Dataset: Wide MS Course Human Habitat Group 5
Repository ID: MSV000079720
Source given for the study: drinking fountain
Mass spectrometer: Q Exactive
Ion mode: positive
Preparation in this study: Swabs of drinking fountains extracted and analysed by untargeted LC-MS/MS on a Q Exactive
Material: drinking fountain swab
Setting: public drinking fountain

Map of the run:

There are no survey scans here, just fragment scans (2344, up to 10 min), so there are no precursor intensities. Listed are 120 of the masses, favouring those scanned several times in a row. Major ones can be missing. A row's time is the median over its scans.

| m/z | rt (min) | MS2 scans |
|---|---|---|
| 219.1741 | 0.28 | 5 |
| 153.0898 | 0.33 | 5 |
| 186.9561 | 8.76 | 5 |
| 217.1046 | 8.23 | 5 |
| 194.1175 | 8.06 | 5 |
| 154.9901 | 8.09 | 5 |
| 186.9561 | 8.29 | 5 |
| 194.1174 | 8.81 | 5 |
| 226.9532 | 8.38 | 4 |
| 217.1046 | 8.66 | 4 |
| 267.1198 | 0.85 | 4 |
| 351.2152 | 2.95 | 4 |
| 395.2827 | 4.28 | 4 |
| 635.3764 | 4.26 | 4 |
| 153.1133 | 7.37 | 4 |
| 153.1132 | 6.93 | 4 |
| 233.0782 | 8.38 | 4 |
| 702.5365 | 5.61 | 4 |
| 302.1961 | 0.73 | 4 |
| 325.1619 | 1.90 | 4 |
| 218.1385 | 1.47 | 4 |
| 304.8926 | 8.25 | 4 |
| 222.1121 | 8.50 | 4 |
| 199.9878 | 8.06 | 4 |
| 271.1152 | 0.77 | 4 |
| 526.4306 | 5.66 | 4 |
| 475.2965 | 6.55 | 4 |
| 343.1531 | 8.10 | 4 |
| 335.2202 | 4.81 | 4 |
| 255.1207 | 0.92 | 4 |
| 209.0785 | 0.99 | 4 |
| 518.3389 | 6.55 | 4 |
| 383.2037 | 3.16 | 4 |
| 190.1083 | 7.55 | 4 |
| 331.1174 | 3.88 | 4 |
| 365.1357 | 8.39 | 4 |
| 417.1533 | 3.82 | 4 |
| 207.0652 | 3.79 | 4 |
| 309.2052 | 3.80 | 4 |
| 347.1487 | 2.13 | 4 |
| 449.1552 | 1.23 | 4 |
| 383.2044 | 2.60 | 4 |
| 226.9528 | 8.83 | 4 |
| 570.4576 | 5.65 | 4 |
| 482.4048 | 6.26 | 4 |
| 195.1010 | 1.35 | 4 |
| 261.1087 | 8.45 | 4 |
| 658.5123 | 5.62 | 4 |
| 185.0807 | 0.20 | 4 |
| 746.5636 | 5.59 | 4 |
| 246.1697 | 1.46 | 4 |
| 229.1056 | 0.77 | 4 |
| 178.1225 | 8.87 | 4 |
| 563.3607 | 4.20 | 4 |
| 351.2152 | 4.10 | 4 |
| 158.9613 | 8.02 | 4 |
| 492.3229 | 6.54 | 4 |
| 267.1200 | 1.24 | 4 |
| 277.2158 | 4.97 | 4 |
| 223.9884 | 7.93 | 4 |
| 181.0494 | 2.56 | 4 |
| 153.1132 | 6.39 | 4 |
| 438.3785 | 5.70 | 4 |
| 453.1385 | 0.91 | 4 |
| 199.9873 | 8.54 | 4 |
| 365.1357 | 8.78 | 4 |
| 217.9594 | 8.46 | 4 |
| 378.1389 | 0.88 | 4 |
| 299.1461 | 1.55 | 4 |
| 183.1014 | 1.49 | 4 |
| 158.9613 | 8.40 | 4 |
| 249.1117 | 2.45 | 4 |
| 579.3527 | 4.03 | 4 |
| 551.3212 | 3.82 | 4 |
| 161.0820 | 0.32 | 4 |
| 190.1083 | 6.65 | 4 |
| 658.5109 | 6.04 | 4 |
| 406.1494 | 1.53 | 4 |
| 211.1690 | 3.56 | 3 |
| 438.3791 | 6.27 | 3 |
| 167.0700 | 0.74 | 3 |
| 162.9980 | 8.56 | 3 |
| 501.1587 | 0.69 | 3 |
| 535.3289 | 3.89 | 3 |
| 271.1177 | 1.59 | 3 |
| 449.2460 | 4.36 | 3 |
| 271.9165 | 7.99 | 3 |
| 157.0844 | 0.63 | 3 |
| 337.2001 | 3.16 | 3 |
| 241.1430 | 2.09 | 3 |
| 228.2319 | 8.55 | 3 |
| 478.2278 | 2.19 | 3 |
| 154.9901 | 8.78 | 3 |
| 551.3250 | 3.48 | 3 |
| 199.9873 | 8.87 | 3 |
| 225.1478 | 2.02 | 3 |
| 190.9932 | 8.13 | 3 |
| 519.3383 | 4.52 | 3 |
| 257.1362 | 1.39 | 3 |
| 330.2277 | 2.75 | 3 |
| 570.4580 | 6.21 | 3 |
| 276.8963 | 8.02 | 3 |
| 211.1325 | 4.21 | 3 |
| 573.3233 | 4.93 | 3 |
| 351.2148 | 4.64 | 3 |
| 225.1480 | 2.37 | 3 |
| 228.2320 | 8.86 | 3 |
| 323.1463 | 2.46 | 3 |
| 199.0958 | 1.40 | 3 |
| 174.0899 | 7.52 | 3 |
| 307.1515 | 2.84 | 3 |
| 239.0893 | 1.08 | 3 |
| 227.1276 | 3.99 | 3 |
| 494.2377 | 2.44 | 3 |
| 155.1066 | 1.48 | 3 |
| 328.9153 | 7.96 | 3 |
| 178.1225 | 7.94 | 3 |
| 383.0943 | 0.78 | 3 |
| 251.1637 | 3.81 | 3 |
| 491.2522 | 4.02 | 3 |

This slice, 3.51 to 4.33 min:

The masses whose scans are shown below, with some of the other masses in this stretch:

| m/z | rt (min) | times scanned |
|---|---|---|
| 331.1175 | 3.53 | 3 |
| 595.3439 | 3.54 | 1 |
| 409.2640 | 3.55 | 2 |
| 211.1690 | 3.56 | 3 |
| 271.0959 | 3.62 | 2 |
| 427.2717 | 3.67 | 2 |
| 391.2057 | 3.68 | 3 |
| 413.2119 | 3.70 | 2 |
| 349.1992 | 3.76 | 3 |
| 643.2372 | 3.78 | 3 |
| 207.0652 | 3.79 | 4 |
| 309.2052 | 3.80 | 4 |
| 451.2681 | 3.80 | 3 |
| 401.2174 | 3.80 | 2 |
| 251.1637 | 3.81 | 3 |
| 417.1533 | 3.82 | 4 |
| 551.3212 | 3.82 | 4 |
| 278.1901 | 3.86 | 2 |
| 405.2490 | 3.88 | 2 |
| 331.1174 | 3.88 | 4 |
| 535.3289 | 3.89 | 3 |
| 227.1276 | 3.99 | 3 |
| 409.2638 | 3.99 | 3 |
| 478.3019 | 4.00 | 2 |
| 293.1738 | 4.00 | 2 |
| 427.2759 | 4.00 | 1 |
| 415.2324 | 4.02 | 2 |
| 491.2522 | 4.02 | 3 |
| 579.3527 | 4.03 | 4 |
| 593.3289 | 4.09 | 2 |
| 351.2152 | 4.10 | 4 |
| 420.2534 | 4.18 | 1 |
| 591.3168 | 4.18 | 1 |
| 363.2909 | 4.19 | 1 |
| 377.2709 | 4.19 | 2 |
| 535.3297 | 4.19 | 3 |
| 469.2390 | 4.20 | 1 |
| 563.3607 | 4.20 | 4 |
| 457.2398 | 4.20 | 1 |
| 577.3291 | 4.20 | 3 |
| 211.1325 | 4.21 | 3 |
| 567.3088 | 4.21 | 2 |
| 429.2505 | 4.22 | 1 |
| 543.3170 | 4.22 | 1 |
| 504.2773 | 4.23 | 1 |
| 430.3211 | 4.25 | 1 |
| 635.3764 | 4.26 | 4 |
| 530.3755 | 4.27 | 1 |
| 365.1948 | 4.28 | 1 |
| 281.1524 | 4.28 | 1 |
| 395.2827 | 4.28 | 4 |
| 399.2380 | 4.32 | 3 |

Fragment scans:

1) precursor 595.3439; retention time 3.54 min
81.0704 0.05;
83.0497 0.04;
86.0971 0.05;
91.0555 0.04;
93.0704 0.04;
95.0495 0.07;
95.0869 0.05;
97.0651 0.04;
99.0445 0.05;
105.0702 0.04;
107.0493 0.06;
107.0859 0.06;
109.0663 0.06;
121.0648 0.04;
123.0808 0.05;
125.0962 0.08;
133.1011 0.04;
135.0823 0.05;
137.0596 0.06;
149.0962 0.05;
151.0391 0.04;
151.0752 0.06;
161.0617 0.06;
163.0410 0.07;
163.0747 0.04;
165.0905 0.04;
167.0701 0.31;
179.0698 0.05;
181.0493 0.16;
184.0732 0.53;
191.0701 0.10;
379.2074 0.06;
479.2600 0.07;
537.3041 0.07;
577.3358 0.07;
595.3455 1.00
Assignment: Small ions: 121.0648 C8H9O+, 107.0859 C8H11+, 107.0493 C7H7O+, 105.0702 C8H9+, 99.0445 C5H7O2+, 97.0651 C6H9O+, 95.0495 C6H7O+, 93.0704 C7H9+, 86.0971 C5H12N+, 83.0497 C5H7O+, 81.0704 C6H9+.

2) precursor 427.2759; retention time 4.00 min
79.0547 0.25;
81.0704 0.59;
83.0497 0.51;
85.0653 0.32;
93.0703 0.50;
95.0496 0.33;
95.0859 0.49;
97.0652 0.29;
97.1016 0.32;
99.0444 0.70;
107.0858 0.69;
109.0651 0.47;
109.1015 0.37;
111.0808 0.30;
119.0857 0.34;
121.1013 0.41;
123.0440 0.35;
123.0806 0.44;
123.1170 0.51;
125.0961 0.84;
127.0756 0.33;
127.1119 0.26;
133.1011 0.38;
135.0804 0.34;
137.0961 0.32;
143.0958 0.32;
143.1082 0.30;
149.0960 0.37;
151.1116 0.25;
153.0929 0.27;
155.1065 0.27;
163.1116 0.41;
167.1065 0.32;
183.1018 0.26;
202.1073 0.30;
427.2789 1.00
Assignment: Small ions: 163.1116 C11H15O+, 155.1065 C9H15O2+, 151.1116 C10H15O+, 137.0961 C9H13O+, 127.1119 C8H15O+, 127.0756 C7H11O2+, 123.1170 C9H15+, 123.0440 C7H7O2+, 119.0857 C9H11+, 111.0808 C7H11O+, 109.1015 C8H13+, 109.0651 C7H9O+, 107.0858 C8H11+, 99.0444 C5H7O2+, 97.1016 C7H13+, 97.0652 C6H9O+, 95.0859 C7H11+, 95.0496 C6H7O+, 93.0703 C7H9+, 85.0653 C5H9O+, 83.0497 C5H7O+, 81.0704 C6H9+, 79.0547 C6H7+.

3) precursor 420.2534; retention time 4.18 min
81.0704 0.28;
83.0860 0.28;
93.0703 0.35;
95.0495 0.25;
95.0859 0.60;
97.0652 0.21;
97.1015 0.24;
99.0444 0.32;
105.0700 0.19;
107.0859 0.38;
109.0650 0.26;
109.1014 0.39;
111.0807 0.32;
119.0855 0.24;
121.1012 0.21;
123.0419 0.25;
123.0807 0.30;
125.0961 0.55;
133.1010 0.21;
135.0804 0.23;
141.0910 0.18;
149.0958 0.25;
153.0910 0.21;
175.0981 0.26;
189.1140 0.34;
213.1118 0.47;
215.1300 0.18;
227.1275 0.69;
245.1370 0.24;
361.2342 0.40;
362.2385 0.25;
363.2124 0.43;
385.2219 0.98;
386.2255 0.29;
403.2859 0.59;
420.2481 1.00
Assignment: Small ions: 141.0910 C8H13O2+, 119.0855 C9H11+, 111.0807 C7H11O+, 109.1014 C8H13+, 109.0650 C7H9O+, 107.0859 C8H11+, 105.0700 C8H9+, 99.0444 C5H7O2+, 97.1015 C7H13+, 97.0652 C6H9O+, 95.0859 C7H11+, 95.0495 C6H7O+, 93.0703 C7H9+, 83.0860 C6H11+, 81.0704 C6H9+.

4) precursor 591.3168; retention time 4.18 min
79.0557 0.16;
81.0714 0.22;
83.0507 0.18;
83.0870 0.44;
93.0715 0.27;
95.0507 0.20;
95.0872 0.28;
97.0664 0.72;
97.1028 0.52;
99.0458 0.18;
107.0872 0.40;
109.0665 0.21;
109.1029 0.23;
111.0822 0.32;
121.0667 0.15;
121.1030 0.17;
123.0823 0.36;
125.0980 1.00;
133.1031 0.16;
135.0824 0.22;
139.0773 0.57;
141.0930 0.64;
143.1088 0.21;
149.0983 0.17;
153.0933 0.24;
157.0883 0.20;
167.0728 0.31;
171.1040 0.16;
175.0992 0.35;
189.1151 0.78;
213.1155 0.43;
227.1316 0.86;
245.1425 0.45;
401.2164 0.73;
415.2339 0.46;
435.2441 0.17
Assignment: Tentative composition C33H43N4O6+. This spectrum alone may not be enough to confirm it. Some main peaks are unassigned, so the spectrum may be mixed.

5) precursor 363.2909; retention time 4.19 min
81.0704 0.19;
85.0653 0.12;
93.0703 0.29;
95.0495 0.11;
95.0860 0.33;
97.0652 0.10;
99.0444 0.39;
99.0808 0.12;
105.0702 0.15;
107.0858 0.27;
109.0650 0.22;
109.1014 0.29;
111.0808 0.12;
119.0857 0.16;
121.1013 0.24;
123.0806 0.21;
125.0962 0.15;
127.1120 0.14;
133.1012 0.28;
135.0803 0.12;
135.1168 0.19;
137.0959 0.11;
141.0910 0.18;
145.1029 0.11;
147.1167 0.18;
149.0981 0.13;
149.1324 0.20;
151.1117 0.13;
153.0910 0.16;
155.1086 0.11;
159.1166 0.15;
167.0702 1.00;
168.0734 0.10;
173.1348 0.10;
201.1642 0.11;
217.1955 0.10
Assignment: Tentative composition C23H39O3+.
Peak formulas, by exact mass:
- 217.1955: C16H25+
- 201.1642: C15H21+
- 167.0702: C9H11O3+
- 159.1166: C12H15+
- 151.1117: C10H15O+
- 149.1324: C11H17+
- 147.1167: C11H15+
- 141.0910: C8H13O2+
- 137.0959: C9H13O+
- 135.1168: C10H15+
- 127.1120: C8H15O+
- 119.0857: C9H11+
- 111.0808: C7H11O+
- 109.1014: C8H13+
- 109.0650: C7H9O+
- 107.0858: C8H11+
- 105.0702: C8H9+
- 99.0808: C6H11O+
- 99.0444: C5H7O2+
- 97.0652: C6H9O+
- 95.0860: C7H11+
- 95.0495: C6H7O+
- 93.0703: C7H9+
- 85.0653: C5H9O+
- 81.0704: C6H9+

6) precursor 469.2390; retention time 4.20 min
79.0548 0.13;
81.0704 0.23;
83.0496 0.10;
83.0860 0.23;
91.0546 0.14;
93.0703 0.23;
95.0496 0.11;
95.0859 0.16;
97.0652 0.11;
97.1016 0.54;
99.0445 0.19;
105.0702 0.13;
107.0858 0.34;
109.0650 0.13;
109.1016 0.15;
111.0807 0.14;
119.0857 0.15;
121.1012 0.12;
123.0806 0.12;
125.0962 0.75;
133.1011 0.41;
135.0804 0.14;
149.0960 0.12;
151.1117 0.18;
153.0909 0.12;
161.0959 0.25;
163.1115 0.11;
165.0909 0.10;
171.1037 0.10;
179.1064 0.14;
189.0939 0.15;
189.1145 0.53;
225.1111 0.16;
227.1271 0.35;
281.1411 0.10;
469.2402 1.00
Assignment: Small ions: 163.1115 C11H15O+, 151.1117 C10H15O+, 119.0857 C9H11+, 111.0807 C7H11O+, 109.1016 C8H13+, 109.0650 C7H9O+, 107.0858 C8H11+, 105.0702 C8H9+, 99.0445 C5H7O2+, 97.1016 C7H13+, 97.0652 C6H9O+, 95.0859 C7H11+, 95.0496 C6H7O+, 93.0703 C7H9+, 91.0546 C7H7+, 83.0860 C6H11+, 83.0496 C5H7O+, 81.0704 C6H9+, 79.0548 C6H7+. Formula candidates: C19H37N2O11+ 0.48.

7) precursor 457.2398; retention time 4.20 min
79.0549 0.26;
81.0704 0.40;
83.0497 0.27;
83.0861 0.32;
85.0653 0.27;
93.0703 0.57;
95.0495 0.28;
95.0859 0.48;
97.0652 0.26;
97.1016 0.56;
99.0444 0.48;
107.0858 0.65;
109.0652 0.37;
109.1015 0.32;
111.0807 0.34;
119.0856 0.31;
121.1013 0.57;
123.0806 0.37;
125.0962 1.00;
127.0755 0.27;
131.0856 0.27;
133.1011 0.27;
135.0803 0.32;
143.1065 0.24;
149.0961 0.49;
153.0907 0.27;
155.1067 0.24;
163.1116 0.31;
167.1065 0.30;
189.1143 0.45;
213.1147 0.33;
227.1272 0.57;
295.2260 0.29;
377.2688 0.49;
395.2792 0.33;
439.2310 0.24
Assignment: Losses from the precursor: H2O to 439.2310. Small ions: 163.1116 C11H15O+, 155.1067 C9H15O2+, 143.1065 C8H15O2+, 131.0856 C10H11+, 127.0755 C7H11O2+, 119.0856 C9H11+, 111.0807 C7H11O+, 109.1015 C8H13+, 109.0652 C7H9O+, 107.0858 C8H11+, 99.0444 C5H7O2+, 97.1016 C7H13+, 97.0652 C6H9O+, 95.0859 C7H11+, 95.0495 C6H7O+, 93.0703 C7H9+, 85.0653 C5H9O+, 83.0861 C6H11+, 83.0497 C5H7O+, 81.0704 C6H9+, 79.0549 C6H7+. Formula candidates: C18H37N2O11+ 0.28.

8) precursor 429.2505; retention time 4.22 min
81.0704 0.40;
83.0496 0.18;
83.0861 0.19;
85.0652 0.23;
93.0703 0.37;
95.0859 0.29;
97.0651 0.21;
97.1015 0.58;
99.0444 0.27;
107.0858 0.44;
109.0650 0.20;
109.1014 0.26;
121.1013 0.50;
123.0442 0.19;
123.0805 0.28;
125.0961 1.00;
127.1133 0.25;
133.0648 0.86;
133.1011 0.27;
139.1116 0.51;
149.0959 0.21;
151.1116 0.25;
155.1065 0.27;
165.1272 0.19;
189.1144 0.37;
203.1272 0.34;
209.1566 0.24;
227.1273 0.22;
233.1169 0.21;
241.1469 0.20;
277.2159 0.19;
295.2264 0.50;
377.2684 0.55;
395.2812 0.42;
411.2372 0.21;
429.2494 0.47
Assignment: Small ions: 165.1272 C11H17O+, 155.1065 C9H15O2+, 151.1116 C10H15O+, 139.1116 C9H15O+, 123.0442 C7H7O2+, 109.1014 C8H13+, 109.0650 C7H9O+, 107.0858 C8H11+, 99.0444 C5H7O2+, 97.1015 C7H13+, 97.0651 C6H9O+, 95.0859 C7H11+, 93.0703 C7H9+, 85.0652 C5H9O+, 83.0861 C6H11+, 83.0496 C5H7O+, 81.0704 C6H9+. Formula candidates: C23H33N4O4+ 0.09.

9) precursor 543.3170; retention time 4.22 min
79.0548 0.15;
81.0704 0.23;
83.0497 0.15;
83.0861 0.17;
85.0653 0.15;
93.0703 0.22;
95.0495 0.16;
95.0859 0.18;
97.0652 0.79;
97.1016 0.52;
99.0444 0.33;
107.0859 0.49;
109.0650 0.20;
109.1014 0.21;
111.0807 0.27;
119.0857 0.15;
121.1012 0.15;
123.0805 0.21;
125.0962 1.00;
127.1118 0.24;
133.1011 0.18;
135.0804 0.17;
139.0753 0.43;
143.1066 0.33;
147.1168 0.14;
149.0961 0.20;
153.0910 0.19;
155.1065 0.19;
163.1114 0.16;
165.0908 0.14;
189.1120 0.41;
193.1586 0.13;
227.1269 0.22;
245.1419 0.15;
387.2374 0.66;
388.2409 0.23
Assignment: Tentative composition C28H47O10+. A better scan would help confirm this.
Peak formulas, by exact mass:
- 387.2374: C20H35O7+
- 227.1269: C12H19O4+
- 193.1586: C13H21O+
- 189.1120: C9H17O4+
- 165.0908: C10H13O2+
- 163.1114: C11H15O+
- 155.1065: C9H15O2+
- 147.1168: C11H15+
- 143.1066: C8H15O2+
- 139.0753: C8H11O2+
- 127.1118: C8H15O+
- 119.0857: C9H11+
- 111.0807: C7H11O+
- 109.1014: C8H13+
- 109.0650: C7H9O+
- 107.0859: C8H11+
- 99.0444: C5H7O2+
- 97.1016: C7H13+
- 97.0652: C6H9O+
- 95.0859: C7H11+
- 95.0495: C6H7O+
- 93.0703: C7H9+
- 85.0653: C5H9O+
- 83.0861: C6H11+
- 83.0497: C5H7O+
- 81.0704: C6H9+
- 79.0548: C6H7+

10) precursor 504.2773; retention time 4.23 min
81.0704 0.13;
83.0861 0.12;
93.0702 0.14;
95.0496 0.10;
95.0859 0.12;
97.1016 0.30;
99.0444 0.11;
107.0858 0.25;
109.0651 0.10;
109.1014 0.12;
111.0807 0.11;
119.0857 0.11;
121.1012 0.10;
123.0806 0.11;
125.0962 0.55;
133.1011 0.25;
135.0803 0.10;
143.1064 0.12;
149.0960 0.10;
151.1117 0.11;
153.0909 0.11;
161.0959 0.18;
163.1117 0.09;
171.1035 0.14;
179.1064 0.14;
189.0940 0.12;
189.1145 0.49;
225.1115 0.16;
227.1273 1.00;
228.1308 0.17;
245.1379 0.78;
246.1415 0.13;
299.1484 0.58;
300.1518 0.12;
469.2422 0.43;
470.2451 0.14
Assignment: Losses from the precursor: H2O + NH3 to 469.2422. Small ions: 163.1117 C11H15O+, 151.1117 C10H15O+, 143.1064 C8H15O2+, 119.0857 C9H11+, 111.0807 C7H11O+, 109.1014 C8H13+, 109.0651 C7H9O+, 107.0858 C8H11+, 99.0444 C5H7O2+, 97.1016 C7H13+, 95.0859 C7H11+, 95.0496 C6H7O+, 93.0702 C7H9+, 83.0861 C6H11+, 81.0704 C6H9+.

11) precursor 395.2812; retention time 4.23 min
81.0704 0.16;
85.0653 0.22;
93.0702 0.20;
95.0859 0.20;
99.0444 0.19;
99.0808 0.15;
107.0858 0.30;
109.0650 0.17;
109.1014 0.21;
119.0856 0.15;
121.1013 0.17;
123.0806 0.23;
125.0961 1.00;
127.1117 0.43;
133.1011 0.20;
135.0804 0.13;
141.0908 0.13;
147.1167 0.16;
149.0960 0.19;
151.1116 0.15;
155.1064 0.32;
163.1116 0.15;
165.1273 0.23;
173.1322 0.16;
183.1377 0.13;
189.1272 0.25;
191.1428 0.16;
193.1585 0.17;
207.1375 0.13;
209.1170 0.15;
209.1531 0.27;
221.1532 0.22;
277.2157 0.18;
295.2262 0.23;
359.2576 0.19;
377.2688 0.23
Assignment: Small ions: 173.1322 C13H17+, 165.1273 C11H17O+, 163.1116 C11H15O+, 155.1064 C9H15O2+, 151.1116 C10H15O+, 147.1167 C11H15+, 141.0908 C8H13O2+, 127.1117 C8H15O+, 119.0856 C9H11+, 109.1014 C8H13+, 109.0650 C7H9O+, 107.0858 C8H11+, 99.0808 C6H11O+, 99.0444 C5H7O2+, 95.0859 C7H11+, 93.0702 C7H9+, 85.0653 C5H9O+, 81.0704 C6H9+. Formula candidates: C20H43O5S+ 0.09; C22H40N2O2P+ 0.08.

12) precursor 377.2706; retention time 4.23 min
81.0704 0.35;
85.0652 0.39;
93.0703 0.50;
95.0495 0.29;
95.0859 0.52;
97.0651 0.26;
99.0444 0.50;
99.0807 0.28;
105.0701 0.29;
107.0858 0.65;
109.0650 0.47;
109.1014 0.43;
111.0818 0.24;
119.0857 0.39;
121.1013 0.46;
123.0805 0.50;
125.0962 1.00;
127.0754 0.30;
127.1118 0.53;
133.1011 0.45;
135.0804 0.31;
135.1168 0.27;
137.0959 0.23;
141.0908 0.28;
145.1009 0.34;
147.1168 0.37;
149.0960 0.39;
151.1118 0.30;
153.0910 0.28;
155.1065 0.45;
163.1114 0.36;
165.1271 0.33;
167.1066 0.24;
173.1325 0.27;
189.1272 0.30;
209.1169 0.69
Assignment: Small ions: 173.1325 C13H17+, 165.1271 C11H17O+, 163.1114 C11H15O+, 155.1065 C9H15O2+, 151.1118 C10H15O+, 147.1168 C11H15+, 145.1009 C11H13+, 141.0908 C8H13O2+, 137.0959 C9H13O+, 135.1168 C10H15+, 127.1118 C8H15O+, 127.0754 C7H11O2+, 119.0857 C9H11+, 109.1014 C8H13+, 109.0650 C7H9O+, 107.0858 C8H11+, 105.0701 C8H9+, 99.0807 C6H11O+, 99.0444 C5H7O2+, 97.0651 C6H9O+, 95.0859 C7H11+, 95.0495 C6H7O+, 93.0703 C7H9+, 85.0652 C5H9O+, 81.0704 C6H9+.

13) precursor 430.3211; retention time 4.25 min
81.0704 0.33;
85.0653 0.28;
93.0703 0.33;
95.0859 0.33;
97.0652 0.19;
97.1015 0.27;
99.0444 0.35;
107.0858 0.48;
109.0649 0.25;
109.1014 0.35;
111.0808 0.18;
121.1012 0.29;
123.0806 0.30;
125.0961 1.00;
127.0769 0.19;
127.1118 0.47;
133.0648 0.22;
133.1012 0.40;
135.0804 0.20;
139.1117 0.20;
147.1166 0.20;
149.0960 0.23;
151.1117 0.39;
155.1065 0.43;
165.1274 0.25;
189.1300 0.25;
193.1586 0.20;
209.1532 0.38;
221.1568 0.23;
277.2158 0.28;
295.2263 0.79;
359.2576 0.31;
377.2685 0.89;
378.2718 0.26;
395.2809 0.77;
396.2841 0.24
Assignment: Small ions: 165.1274 C11H17O+, 155.1065 C9H15O2+, 151.1117 C10H15O+, 147.1166 C11H15+, 139.1117 C9H15O+, 127.1118 C8H15O+, 111.0808 C7H11O+, 109.1014 C8H13+, 109.0649 C7H9O+, 107.0858 C8H11+, 99.0444 C5H7O2+, 97.1015 C7H13+, 97.0652 C6H9O+, 95.0859 C7H11+, 93.0703 C7H9+, 85.0653 C5H9O+, 81.0704 C6H9+.

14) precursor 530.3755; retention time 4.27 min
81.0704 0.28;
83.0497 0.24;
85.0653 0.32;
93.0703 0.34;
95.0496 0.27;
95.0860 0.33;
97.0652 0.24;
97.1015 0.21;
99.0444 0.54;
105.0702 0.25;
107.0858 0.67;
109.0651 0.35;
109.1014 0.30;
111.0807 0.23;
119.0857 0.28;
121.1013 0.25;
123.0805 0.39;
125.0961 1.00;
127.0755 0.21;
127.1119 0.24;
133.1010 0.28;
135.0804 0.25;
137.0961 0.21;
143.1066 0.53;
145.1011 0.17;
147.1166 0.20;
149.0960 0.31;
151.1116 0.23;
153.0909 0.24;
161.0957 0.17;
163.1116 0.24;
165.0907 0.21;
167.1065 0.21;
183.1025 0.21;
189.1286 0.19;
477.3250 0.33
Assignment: Small ions: 163.1116 C11H15O+, 151.1116 C10H15O+, 147.1166 C11H15+, 145.1011 C11H13+, 143.1066 C8H15O2+, 137.0961 C9H13O+, 127.1119 C8H15O+, 127.0755 C7H11O2+, 119.0857 C9H11+, 111.0807 C7H11O+, 109.1014 C8H13+, 109.0651 C7H9O+, 107.0858 C8H11+, 105.0702 C8H9+, 99.0444 C5H7O2+, 97.1015 C7H13+, 97.0652 C6H9O+, 95.0860 C7H11+, 95.0496 C6H7O+, 93.0703 C7H9+, 85.0653 C5H9O+, 83.0497 C5H7O+, 81.0704 C6H9+. Formula candidates: C32H53NO3P+ 0.12.

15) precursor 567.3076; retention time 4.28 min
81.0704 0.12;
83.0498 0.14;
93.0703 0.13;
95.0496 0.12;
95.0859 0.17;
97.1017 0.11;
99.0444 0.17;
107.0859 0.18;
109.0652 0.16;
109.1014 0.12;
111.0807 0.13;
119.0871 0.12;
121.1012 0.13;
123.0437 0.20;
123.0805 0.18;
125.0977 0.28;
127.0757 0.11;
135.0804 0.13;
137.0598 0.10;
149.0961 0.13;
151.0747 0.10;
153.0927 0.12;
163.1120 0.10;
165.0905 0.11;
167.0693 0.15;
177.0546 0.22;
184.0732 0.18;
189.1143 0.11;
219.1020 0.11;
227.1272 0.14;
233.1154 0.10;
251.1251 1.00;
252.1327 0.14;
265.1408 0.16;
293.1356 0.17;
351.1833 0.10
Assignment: Small ions: 163.1120 C11H15O+, 127.0757 C7H11O2+, 123.0437 C7H7O2+, 111.0807 C7H11O+, 109.1014 C8H13+, 109.0652 C7H9O+, 107.0859 C8H11+, 99.0444 C5H7O2+, 97.1017 C7H13+, 95.0859 C7H11+, 95.0496 C6H7O+, 93.0703 C7H9+, 83.0498 C5H7O+, 81.0704 C6H9+.

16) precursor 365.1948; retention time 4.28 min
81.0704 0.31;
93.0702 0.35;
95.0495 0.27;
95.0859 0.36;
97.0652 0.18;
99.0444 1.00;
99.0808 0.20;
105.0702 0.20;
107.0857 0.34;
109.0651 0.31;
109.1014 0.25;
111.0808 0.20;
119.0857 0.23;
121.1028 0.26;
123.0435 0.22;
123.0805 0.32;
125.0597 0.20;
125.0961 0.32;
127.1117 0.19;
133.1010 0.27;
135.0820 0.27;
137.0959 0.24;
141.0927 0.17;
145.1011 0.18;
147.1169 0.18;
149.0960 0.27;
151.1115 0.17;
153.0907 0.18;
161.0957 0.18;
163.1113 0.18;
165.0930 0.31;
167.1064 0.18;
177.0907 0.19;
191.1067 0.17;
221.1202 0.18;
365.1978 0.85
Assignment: Small ions: 151.1115 C10H15O+, 147.1169 C11H15+, 145.1011 C11H13+, 137.0959 C9H13O+, 127.1117 C8H15O+, 125.0597 C7H9O2+, 119.0857 C9H11+, 111.0808 C7H11O+, 109.1014 C8H13+, 109.0651 C7H9O+, 107.0857 C8H11+, 105.0702 C8H9+, 99.0808 C6H11O+, 99.0444 C5H7O2+, 97.0652 C6H9O+, 95.0859 C7H11+, 95.0495 C6H7O+, 93.0702 C7H9+, 81.0704 C6H9+. Formula candidates: C20H29O6+ 0.47.

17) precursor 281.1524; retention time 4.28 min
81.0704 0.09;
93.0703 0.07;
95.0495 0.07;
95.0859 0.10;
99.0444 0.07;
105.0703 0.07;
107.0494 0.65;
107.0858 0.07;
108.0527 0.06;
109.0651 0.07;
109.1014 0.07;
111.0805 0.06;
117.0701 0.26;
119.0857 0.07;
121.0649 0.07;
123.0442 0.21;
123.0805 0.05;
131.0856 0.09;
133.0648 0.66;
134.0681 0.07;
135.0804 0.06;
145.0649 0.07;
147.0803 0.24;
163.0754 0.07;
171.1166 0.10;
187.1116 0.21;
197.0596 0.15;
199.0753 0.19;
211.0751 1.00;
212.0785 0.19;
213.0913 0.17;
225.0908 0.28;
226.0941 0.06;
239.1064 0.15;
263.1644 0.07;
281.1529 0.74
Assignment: C19H21O2+; most likely C19H20O2 as [M+H]+. No structure assigned.
Peak formulas, by exact mass:
- 281.1529: C19H21O2+ precursor
- 239.1064: C16H15O2+ loss of C3H6
- 225.0908: C15H13O2+ loss of C4H8
- 213.0913: C14H13O2+ loss of C5H8
- 211.0751: C14H11O2+ loss of C5H10
- 199.0753: C13H11O2+ loss of C6H10
- 197.0596: C13H9O2+ loss of C6H12
- 187.1116: C13H15O+ loss of C6H6O
- 171.1166: C13H15+
- 163.0754: C10H11O2+
- 147.0803: C10H11O+
- 145.0649: C10H9O+
- 133.0648: C9H9O+
- 131.0856: C10H11+
- 123.0442: C7H7O2+
- 121.0649: C8H9O+
- 119.0857: C9H11+
- 117.0701: C9H9+
- 111.0805: C7H11O+
- 109.1014: C8H13+
- 109.0651: C7H9O+
- 107.0858: C8H11+
- 107.0494: C7H7O+
- 105.0703: C8H9+
- 99.0444: C5H7O2+
- 95.0859: C7H11+
- 95.0495: C6H7O+
- 93.0703: C7H9+
- 81.0704: C6H9+
Structure candidates for C19H20O2 [M+H]+, most likely first:
- 0.46 Oc1ccc2cc1Oc1ccc(cc1)CCCC=CCC2
- 0.54 other

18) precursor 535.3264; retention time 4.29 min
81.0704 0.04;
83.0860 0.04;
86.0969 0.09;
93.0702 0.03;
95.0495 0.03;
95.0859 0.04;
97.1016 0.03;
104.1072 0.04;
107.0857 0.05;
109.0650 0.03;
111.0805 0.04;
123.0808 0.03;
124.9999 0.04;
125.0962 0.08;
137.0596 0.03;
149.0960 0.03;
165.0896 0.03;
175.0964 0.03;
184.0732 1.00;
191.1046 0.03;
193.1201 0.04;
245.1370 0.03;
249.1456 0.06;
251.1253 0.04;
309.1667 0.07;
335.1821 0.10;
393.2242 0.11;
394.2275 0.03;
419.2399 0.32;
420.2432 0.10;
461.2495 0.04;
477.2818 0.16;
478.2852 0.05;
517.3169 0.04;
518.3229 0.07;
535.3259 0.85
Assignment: Small ions: 86.0969 C5H12N+.

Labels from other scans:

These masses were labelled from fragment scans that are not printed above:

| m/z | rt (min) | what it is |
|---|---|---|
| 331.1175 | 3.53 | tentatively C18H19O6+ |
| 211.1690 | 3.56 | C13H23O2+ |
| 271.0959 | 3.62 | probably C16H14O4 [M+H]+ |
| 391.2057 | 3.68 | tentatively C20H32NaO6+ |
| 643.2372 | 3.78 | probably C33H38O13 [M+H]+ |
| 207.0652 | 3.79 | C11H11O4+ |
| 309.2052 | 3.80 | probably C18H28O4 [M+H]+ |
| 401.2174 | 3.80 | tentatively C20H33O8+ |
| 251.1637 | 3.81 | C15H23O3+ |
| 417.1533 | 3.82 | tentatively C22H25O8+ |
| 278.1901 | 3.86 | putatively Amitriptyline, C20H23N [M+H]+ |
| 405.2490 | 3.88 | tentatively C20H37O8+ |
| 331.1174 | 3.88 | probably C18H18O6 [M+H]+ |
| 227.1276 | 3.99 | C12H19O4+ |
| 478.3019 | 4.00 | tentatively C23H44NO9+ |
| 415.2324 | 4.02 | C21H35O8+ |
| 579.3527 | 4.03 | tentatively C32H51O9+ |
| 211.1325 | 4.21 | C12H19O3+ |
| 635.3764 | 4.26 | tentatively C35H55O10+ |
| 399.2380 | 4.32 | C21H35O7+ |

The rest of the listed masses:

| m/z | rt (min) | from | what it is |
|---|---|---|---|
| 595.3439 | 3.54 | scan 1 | no label |
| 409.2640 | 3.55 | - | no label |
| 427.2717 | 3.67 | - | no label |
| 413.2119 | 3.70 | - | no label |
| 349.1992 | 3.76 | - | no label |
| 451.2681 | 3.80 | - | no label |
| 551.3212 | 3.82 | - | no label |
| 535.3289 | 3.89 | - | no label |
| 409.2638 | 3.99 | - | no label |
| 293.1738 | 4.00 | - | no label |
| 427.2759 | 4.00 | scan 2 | no label |
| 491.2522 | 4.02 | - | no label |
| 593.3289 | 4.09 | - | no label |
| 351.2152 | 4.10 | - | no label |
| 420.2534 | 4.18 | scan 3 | no label |
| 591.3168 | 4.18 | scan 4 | tentatively C33H43N4O6+ (the spectrum may be mixed) |
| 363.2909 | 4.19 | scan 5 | tentatively C23H39O3+ |
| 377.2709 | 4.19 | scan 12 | no label |
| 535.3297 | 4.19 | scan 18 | no label |
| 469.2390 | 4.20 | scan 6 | no label |
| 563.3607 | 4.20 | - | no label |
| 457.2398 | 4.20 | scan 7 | no label |
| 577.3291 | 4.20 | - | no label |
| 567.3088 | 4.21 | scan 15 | no label |
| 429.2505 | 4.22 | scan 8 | no label |
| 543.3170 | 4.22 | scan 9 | tentatively C28H47O10+ |
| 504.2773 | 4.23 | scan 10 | no label |
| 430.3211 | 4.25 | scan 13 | no label |
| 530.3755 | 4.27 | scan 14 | no label |
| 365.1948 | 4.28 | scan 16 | no label |
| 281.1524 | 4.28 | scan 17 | probably C19H20O2 [M+H]+ |
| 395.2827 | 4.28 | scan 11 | no label |